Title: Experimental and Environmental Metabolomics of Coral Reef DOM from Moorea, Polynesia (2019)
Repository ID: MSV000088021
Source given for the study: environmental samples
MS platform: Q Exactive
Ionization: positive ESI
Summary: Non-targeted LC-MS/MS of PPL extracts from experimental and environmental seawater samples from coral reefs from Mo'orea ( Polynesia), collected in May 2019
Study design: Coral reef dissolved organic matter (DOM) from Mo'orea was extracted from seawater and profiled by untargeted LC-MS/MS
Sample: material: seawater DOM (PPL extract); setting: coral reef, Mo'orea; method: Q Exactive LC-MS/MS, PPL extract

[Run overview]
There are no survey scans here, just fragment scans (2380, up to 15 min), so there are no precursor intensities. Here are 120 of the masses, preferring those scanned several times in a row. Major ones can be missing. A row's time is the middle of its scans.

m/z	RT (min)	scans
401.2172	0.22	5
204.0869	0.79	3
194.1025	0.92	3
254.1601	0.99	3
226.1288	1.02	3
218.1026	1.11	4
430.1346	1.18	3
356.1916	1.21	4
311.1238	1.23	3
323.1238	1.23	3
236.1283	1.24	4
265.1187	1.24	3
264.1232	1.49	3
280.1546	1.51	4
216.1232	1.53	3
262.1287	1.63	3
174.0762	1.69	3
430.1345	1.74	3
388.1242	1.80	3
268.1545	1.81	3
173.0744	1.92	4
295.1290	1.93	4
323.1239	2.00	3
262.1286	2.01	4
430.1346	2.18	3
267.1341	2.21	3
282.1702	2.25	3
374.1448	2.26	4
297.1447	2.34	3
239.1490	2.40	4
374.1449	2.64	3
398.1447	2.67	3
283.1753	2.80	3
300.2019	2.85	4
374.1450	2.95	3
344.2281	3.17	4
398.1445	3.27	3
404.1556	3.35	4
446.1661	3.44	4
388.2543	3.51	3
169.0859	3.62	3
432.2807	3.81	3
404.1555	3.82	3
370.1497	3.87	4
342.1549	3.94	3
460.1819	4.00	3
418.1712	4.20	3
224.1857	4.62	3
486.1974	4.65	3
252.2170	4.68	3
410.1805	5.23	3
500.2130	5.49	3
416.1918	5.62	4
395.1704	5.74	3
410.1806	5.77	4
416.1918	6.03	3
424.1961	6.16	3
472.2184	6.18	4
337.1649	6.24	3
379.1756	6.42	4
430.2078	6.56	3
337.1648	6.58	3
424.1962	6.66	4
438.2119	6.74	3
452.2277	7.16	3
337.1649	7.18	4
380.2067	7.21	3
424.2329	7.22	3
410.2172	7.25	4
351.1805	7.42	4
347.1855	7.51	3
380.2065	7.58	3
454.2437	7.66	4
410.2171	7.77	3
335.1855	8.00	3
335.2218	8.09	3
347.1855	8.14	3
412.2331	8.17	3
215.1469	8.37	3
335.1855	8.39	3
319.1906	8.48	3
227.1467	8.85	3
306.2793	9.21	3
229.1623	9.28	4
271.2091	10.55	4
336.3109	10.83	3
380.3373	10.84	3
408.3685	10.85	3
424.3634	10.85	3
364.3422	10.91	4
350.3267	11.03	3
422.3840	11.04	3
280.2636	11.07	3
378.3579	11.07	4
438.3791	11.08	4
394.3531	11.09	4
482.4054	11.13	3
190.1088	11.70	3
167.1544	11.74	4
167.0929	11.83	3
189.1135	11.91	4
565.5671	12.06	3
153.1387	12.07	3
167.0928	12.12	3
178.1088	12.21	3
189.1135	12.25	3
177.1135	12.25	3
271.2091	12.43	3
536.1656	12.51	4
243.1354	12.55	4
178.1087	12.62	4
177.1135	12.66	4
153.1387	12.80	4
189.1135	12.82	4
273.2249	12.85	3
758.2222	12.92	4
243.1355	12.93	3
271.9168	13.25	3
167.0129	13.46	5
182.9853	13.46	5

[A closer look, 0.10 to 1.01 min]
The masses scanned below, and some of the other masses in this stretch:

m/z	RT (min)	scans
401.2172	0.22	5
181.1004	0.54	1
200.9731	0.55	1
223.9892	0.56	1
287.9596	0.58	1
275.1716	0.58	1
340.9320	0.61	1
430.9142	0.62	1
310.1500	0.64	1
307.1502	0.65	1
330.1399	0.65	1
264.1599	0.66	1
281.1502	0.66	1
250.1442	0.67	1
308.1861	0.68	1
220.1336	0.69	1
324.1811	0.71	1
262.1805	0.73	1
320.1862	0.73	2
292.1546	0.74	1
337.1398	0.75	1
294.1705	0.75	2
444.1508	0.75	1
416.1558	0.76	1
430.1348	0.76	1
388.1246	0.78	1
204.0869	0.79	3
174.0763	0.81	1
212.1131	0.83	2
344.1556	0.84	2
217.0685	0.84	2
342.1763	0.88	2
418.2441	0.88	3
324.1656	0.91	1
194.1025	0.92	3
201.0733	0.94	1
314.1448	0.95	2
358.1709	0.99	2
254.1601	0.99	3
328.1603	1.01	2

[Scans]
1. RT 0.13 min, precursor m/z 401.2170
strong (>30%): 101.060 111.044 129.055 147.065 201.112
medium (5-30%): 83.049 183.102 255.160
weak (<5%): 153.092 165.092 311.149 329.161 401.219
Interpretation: Composition C20H33O8+; not identified further. Class: Carboxylic acids and derivatives.
Assigned peaks:
  401.219 = C20H33O8+ precursor
  255.160 = C14H23O4+ loss of C6H10O4
  201.112 = C10H17O4+
  183.102 = C10H15O3+
  147.065 = C6H11O4+
  129.055 = C6H9O3+
  111.044 = C6H7O2+
  101.060 = C5H9O2+
  83.049 = C5H7O+

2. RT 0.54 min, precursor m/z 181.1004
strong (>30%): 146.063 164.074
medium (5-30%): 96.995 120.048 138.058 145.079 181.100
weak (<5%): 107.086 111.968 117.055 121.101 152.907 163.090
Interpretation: Likely formula C6H16N2O2S ([M+H]+, ion C6H17N2O2S+).
Assigned peaks:
  181.100 = C6H17N2O2S+ precursor
  164.074 = C6H14NO2S+ loss of NH3
  163.090 = C6H15N2OS+ loss of H2O
  146.063 = C6H12NOS+ loss of H2O + NH3
  145.079 = C6H13N2S+ loss of 2 H2O
  138.058 = C4H12NO2S+ loss of C2H5N
  120.048 = C4H10NOS+ loss of C2H7NO

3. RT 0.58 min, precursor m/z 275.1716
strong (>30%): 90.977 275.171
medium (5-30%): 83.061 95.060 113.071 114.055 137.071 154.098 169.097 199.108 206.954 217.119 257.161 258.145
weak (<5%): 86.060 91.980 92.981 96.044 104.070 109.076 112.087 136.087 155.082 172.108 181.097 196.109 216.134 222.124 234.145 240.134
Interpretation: Losses from the precursor: NH3 to 258.145. Small ions: 169.097 C8H13N2O2+, 154.098 C7H12N3O+, 137.071 C7H9N2O+, 114.055 C5H8NO2+, 113.071 C5H9N2O+, 95.060 C5H7N2+, 83.061 C4H7N2+.

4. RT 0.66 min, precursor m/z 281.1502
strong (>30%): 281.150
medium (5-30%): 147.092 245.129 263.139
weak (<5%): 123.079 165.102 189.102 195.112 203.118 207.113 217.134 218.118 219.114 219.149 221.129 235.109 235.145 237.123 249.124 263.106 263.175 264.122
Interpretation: Composition C14H21N2O4+; not identified further.
Assigned peaks:
  281.150 = C14H21N2O4+ precursor
  263.139 = C14H19N2O3+ loss of H2O
  249.124 = C13H17N2O3+ loss of CH4O
  245.129 = C14H17N2O2+ loss of 2 H2O
  235.145 = C13H19N2O2+ loss of CH2O2
  221.129 = C12H17N2O2+ loss of C2H4O2
  219.149 = C13H19N2O+ loss of CH2O3
  217.134 = C13H17N2O+ loss of CH2O2 + H2O
  165.102 = C9H13N2O+ loss of C5H8O3
  147.092 = C9H11N2+ loss of C5H10O4

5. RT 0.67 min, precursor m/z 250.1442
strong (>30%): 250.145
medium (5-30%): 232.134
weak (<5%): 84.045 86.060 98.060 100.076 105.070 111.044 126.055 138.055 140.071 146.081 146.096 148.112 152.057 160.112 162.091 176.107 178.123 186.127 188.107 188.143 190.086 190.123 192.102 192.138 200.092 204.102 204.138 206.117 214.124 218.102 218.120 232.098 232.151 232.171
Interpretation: Composition C14H20NO3+; not identified further.
Assigned peaks:
  250.145 = C14H20NO3+ precursor
  232.134 = C14H18NO2+ loss of H2O
  206.117 = C12H16NO2+ loss of C2H4O
  204.138 = C13H18NO+ loss of CH2O2
  204.102 = C12H14NO2+ loss of C2H6O
  192.138 = C12H18NO+ loss of C2H2O2
  192.102 = C11H14NO2+ loss of C3H6O
  190.123 = C12H16NO+ loss of C2H4O2
  190.086 = C11H12NO2+ loss of C3H8O
  188.143 = C13H18N+ loss of CH2O3
  188.107 = C12H14NO+ loss of C2H6O2
  186.127 = C13H16N+ loss of CH2O2 + H2O
  178.123 = C11H16NO+ loss of C3H4O2
  176.107 = C11H14NO+ loss of C3H6O2
  162.091 = C10H12NO+ loss of C4H8O2
  160.112 = C11H14N+ loss of C3H6O3
  148.112 = C10H14N+ loss of C4H6O3
  146.096 = C10H12N+ loss of C4H8O3
  146.081 = C6H12NO3+ loss of C8H8
  140.071 = C7H10NO2+ loss of C7H10O
  138.055 = C7H8NO2+ loss of C7H12O
  126.055 = C6H8NO2+ loss of C8H12O
  111.044 = C6H7O2+ loss of C8H13NO
  105.070 = C8H9+ loss of C6H11NO3
  100.076 = C5H10NO+ loss of C9H10O2
  98.060 = C5H8NO+ loss of C9H12O2
  86.060 = C4H8NO+ loss of C10H12O2
  84.045 = C4H6NO+ loss of C10H14O2

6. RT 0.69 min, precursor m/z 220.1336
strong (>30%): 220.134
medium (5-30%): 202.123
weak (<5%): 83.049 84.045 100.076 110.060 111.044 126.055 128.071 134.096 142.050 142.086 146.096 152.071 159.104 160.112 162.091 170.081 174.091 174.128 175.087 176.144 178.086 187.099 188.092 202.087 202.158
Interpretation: Composition C13H18NO2+; not identified further.
Assigned peaks:
  220.134 = C13H18NO2+ precursor
  202.123 = C13H16NO+ loss of H2O
  178.086 = C10H12NO2+ loss of C3H6
  176.144 = C12H18N+ loss of CO2
  174.128 = C12H16N+ loss of CH2O2
  174.091 = C11H12NO+ loss of C2H6O
  162.091 = C10H12NO+ loss of C3H6O
  160.112 = C11H14N+ loss of C2H4O2
  152.071 = C8H10NO2+ loss of C5H8
  146.096 = C10H12N+ loss of C3H6O2
  142.086 = C7H12NO2+ loss of C6H6
  134.096 = C9H12N+ loss of C4H6O2
  128.071 = C6H10NO2+ loss of C7H8
  126.055 = C6H8NO2+ loss of C7H10
  111.044 = C6H7O2+ loss of C7H11N
  110.060 = C6H8NO+ loss of C7H10O
  100.076 = C5H10NO+ loss of C8H8O
  84.045 = C4H6NO+ loss of C9H12O
  83.049 = C5H7O+ loss of C8H11NO

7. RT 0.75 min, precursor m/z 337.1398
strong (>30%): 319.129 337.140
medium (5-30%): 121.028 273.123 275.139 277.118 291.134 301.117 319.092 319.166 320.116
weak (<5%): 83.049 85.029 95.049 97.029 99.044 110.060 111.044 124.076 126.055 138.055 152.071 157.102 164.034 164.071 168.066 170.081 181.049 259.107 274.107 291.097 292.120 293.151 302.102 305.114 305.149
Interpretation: Likely formula C16H20N2O6 ([M+H]+, ion C16H21N2O6+).
Assigned peaks:
  337.140 = C16H21N2O6+ precursor
  319.129 = C16H19N2O5+ loss of H2O
  305.114 = C15H17N2O5+ loss of CH4O
  302.102 = C16H16NO5+ loss of H2O + NH3
  293.151 = C15H21N2O4+ loss of CO2
  291.134 = C15H19N2O4+ loss of CH2O2
  277.118 = C14H17N2O4+ loss of C2H4O2
  275.139 = C15H19N2O3+ loss of CH2O3
  274.107 = C15H16NO4+ loss of CH5NO2
  273.123 = C15H17N2O3+ loss of CH2O2 + H2O
  259.107 = C14H15N2O3+ loss of C2H6O3
  181.049 = C9H9O4+ loss of C7H12N2O2
  170.081 = C8H12NO3+ loss of C8H9NO3
  168.066 = C8H10NO3+ loss of C8H11NO3
  164.071 = C9H10NO2+ loss of C7H11NO4
  164.034 = C8H6NO3+ loss of C8H15NO3
  157.102 = C12H13+ loss of C4H8N2O6
  152.071 = C8H10NO2+ loss of C8H11NO4
  138.055 = C7H8NO2+ loss of C9H13NO4
  126.055 = C6H8NO2+
  124.076 = C7H10NO+
  121.028 = C7H5O2+
  111.044 = C6H7O2+
  110.060 = C6H8NO+
  99.044 = C5H7O2+
  97.029 = C5H5O2+
  95.049 = C6H7O+
  85.029 = C4H5O2+
  83.049 = C5H7O+

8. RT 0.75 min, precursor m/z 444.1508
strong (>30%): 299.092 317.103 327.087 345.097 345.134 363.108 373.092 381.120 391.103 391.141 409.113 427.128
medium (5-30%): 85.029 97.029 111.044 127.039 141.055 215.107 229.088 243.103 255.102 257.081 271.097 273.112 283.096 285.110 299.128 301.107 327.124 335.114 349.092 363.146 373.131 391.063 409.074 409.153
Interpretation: Likely formula C19H22O11 ([M+NH4]+, ion C19H26NO11+).
Assigned peaks:
  409.113 = C19H21O10+ loss of H2O + NH3
  391.103 = C19H19O9+ loss of 2 H2O + NH3
  373.092 = C19H17O8+
  363.108 = C18H19O8+
  349.092 = C17H17O8+
  345.097 = C18H17O7+
  335.114 = C17H19O7+ loss of C2H7NO4
  327.087 = C18H15O6+
  317.103 = C17H17O6+
  301.107 = C17H17O5+
  299.128 = C18H19O4+
  299.092 = C17H15O5+
  283.096 = C17H15O4+
  273.112 = C16H17O4+ loss of C3H9NO7
  271.097 = C16H15O4+
  255.102 = C16H15O3+
  243.103 = C15H15O3+
  215.107 = C14H15O2+
  141.055 = C7H9O3+
  127.039 = C6H7O3+
  111.044 = C6H7O2+
  97.029 = C5H5O2+
  85.029 = C4H5O2+

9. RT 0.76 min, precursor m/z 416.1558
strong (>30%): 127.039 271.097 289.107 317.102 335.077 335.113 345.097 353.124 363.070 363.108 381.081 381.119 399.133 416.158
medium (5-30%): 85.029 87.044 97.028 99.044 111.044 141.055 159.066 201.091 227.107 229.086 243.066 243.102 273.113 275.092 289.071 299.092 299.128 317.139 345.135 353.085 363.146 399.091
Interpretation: Likely formula C18H22O10 ([M+NH4]+, ion C18H26NO10+).
Assigned peaks:
  416.158 = C18H26NO10+ precursor
  381.119 = C18H21O9+ loss of H2O + NH3
  363.108 = C18H19O8+ loss of 2 H2O + NH3
  353.124 = C17H21O8+ loss of CH5NO2
  345.097 = C18H17O7+
  335.113 = C17H19O7+
  335.077 = C16H15O8+
  317.102 = C17H17O6+
  299.092 = C17H15O5+
  289.107 = C16H17O5+
  289.071 = C15H13O6+
  275.092 = C15H15O5+
  273.113 = C16H17O4+
  271.097 = C16H15O4+
  243.102 = C15H15O3+
  227.107 = C15H15O2+
  201.091 = C13H13O2+
  159.066 = C7H11O4+
  141.055 = C7H9O3+
  127.039 = C6H7O3+
  111.044 = C6H7O2+
  99.044 = C5H7O2+
  97.028 = C5H5O2+
  87.044 = C4H7O2+
  85.029 = C4H5O2+

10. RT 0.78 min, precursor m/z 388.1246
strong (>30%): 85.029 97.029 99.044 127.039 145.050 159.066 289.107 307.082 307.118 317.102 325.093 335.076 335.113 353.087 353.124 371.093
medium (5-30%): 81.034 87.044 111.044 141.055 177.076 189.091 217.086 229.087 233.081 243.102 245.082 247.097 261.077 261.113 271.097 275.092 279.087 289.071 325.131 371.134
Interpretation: Likely formula C16H18O10 ([M+NH4]+, ion C16H22NO10+).
Assigned peaks:
  353.087 = C16H17O9+ loss of H2O + NH3
  335.076 = C16H15O8+ loss of 2 H2O + NH3
  325.093 = C15H17O8+ loss of CH5NO2
  307.082 = C15H15O7+
  289.071 = C15H13O6+
  279.087 = C14H15O6+ loss of C2H7NO4
  275.092 = C15H15O5+
  261.113 = C15H17O4+ loss of CH5NO6
  261.077 = C14H13O5+
  247.097 = C14H15O4+ loss of C2H7NO6
  245.082 = C14H13O4+
  243.102 = C15H15O3+
  233.081 = C13H13O4+ loss of C3H9NO6
  229.087 = C14H13O3+
  217.086 = C13H13O3+ loss of C3H9NO7
  189.091 = C12H13O2+ loss of C4H9NO8
  177.076 = C7H13O5+
  159.066 = C7H11O4+
  145.050 = C6H9O4+
  141.055 = C7H9O3+
  127.039 = C6H7O3+
  111.044 = C6H7O2+
  99.044 = C5H7O2+
  97.029 = C5H5O2+
  87.044 = C4H7O2+
  85.029 = C4H5O2+
  81.034 = C5H5O+

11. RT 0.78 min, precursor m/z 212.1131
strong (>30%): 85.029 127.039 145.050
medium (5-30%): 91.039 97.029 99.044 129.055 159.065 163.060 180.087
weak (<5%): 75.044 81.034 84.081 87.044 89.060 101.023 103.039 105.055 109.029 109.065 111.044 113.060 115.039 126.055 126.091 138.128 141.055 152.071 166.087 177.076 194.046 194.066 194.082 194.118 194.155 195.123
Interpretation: Likely formula C7H14O6 ([M+NH4]+, ion C7H18NO6+).
Assigned peaks:
  180.087 = C6H14NO5+ loss of CH4O
  163.060 = C6H11O5+
  159.065 = C7H11O4+ loss of 2 H2O + NH3
  145.050 = C6H9O4+
  129.055 = C6H9O3+
  127.039 = C6H7O3+
  99.044 = C5H7O2+
  97.029 = C5H5O2+
  91.039 = C3H7O3+ loss of C4H11NO3
  85.029 = C4H5O2+

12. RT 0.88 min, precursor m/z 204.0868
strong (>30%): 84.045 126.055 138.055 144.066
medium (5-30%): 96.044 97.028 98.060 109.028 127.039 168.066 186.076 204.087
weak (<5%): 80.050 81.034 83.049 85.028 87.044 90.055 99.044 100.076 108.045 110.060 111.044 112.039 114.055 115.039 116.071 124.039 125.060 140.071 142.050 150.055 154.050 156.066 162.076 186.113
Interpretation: Putatively N-acetylglucosamine (C8H15NO6, [M+H-H2O]+): CC(O)=NC1C(O)OC(CO)C(O)C1O The isomer N-Acetyl-D-Mannosamine (CC(=O)NC(C=O)C(O)C(O)C(O)CO) fits about as well. Class: Organic oxygen compounds > Organooxygen compounds.
Assigned peaks:
  204.087 = C8H14NO5+ precursor
  186.076 = C8H12NO4+ loss of H2O
  168.066 = C8H10NO3+ loss of 2 H2O
  162.076 = C6H12NO4+ loss of C2H2O
  144.066 = C6H10NO3+ loss of C2H4O2
  138.055 = C7H8NO2+
  127.039 = C6H7O3+ loss of C2H7NO2
  126.055 = C6H8NO2+ loss of C2H6O3
  124.039 = C6H6NO2+
  114.055 = C5H8NO2+ loss of C3H6O3
  109.028 = C6H5O2+
  108.045 = C6H6NO+
  99.044 = C5H7O2+ loss of C3H7NO3
  98.060 = C5H8NO+ loss of C3H6O4
  97.028 = C5H5O2+ loss of C3H9NO3
  96.044 = C5H6NO+ loss of C3H8O4
  84.045 = C4H6NO+ loss of C4H8O4
  81.034 = C5H5O+ loss of C3H9NO4
  80.050 = C5H6N+ loss of C3H8O5

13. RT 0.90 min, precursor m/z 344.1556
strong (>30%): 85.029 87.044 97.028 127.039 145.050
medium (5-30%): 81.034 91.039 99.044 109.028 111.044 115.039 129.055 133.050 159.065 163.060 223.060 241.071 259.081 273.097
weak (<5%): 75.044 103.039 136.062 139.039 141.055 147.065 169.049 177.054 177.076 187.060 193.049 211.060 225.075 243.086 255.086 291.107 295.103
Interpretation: Likely formula C12H22O10 ([M+NH4]+, ion C12H26NO10+). Class: Organooxygen compounds.
Assigned peaks:
  273.097 = C12H17O7+
  259.081 = C11H15O7+
  243.086 = C11H15O6+
  241.071 = C11H13O6+
  163.060 = C6H11O5+ loss of C6H15NO5
  159.065 = C7H11O4+
  147.065 = C6H11O4+ loss of C6H15NO6
  145.050 = C6H9O4+
  133.050 = C5H9O4+
  129.055 = C6H9O3+
  127.039 = C6H7O3+
  115.039 = C5H7O3+
  111.044 = C6H7O2+
  109.028 = C6H5O2+
  99.044 = C5H7O2+
  97.028 = C5H5O2+
  91.039 = C3H7O3+
  87.044 = C4H7O2+
  85.029 = C4H5O2+
  81.034 = C5H5O+

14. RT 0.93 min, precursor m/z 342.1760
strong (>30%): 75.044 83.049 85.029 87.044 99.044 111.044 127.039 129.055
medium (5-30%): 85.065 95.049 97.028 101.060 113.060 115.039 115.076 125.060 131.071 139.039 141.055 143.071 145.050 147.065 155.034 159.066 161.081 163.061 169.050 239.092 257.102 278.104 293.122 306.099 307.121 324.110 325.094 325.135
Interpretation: Likely formula C13H24O9 ([M+NH4]+, ion C13H28NO9+).
Assigned peaks:
  257.102 = C12H17O6+
  239.092 = C12H15O5+
  169.050 = C8H9O4+
  163.061 = C6H11O5+ loss of C7H17NO4
  161.081 = C7H13O4+ loss of C6H15NO5
  159.066 = C7H11O4+
  155.034 = C7H7O4+
  147.065 = C6H11O4+ loss of C7H17NO5
  145.050 = C6H9O4+
  143.071 = C7H11O3+
  141.055 = C7H9O3+
  139.039 = C7H7O3+
  131.071 = C6H11O3+
  129.055 = C6H9O3+
  127.039 = C6H7O3+
  125.060 = C7H9O2+
  115.076 = C6H11O2+
  115.039 = C5H7O3+
  113.060 = C6H9O2+
  111.044 = C6H7O2+
  101.060 = C5H9O2+
  99.044 = C5H7O2+
  97.028 = C5H5O2+
  95.049 = C6H7O+
  87.044 = C4H7O2+
  85.065 = C5H9O+
  85.029 = C4H5O2+
  83.049 = C5H7O+
  75.044 = C3H7O2+

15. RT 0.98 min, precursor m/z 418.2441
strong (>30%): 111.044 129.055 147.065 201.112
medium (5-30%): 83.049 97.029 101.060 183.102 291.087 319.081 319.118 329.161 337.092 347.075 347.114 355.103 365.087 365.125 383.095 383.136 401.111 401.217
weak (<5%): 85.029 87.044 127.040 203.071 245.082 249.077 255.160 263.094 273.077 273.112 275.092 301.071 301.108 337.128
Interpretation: Composition C20H36NO8+; not identified further.
Assigned peaks:
  401.217 = C20H33O8+ loss of NH3
  255.160 = C14H23O4+ loss of C6H13NO4
  201.112 = C10H17O4+
  183.102 = C10H15O3+
  147.065 = C6H11O4+
  129.055 = C6H9O3+
  111.044 = C6H7O2+
  101.060 = C5H9O2+
  97.029 = C5H5O2+
  87.044 = C4H7O2+
  85.029 = C4H5O2+
  83.049 = C5H7O+

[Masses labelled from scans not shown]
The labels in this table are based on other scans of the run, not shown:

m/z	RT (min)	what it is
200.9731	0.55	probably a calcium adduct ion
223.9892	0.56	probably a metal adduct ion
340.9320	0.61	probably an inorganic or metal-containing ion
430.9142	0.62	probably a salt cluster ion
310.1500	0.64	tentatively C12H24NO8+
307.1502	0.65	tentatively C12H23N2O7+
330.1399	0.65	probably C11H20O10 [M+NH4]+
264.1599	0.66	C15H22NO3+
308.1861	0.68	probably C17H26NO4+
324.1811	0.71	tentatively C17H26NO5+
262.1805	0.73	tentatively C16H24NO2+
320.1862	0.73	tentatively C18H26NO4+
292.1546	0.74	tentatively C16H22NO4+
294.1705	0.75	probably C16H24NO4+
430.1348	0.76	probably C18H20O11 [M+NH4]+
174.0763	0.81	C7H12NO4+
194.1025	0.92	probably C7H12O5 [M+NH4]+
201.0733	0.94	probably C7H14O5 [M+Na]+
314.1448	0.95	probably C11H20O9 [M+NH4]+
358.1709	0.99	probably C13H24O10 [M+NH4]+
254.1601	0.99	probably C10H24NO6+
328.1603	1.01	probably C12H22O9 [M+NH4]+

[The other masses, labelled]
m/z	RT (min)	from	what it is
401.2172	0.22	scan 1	C20H33O8+
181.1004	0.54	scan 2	probably C6H16N2O2S [M+H]+
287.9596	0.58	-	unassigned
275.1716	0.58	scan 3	unassigned
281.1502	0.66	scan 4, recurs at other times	C14H21N2O4+ (perhaps background, or a peak's tail)
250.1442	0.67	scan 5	C14H20NO3+
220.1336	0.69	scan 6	C13H18NO2+
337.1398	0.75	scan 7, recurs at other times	probably C16H20N2O6 [M+H]+ (perhaps background, or a peak's tail)
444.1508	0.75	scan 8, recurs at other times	probably C19H22O11 [M+NH4]+ (perhaps background, or a peak's tail)
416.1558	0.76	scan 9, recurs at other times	probably C18H22O10 [M+NH4]+ (perhaps background, or a peak's tail)
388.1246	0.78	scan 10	probably C16H18O10 [M+NH4]+
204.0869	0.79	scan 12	putatively N-acetylglucosamine or an isomer, C8H15NO6 [M+H-H2O]+
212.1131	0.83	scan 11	probably C7H14O6 [M+NH4]+
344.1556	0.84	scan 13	probably C12H22O10 [M+NH4]+
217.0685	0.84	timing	probably [M+Na]+ of the molecule that gives 212.1131 (C7H14O6)
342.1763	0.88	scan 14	probably C13H24O9 [M+NH4]+
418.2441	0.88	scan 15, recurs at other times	C20H36NO8+ (perhaps background, or a peak's tail)
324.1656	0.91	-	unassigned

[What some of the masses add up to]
- At 0.83 min, 2 masses probably come from one molecule, C7H14O6: 212.1131 [M+NH4]+ and 217.0685 [M+Na]+.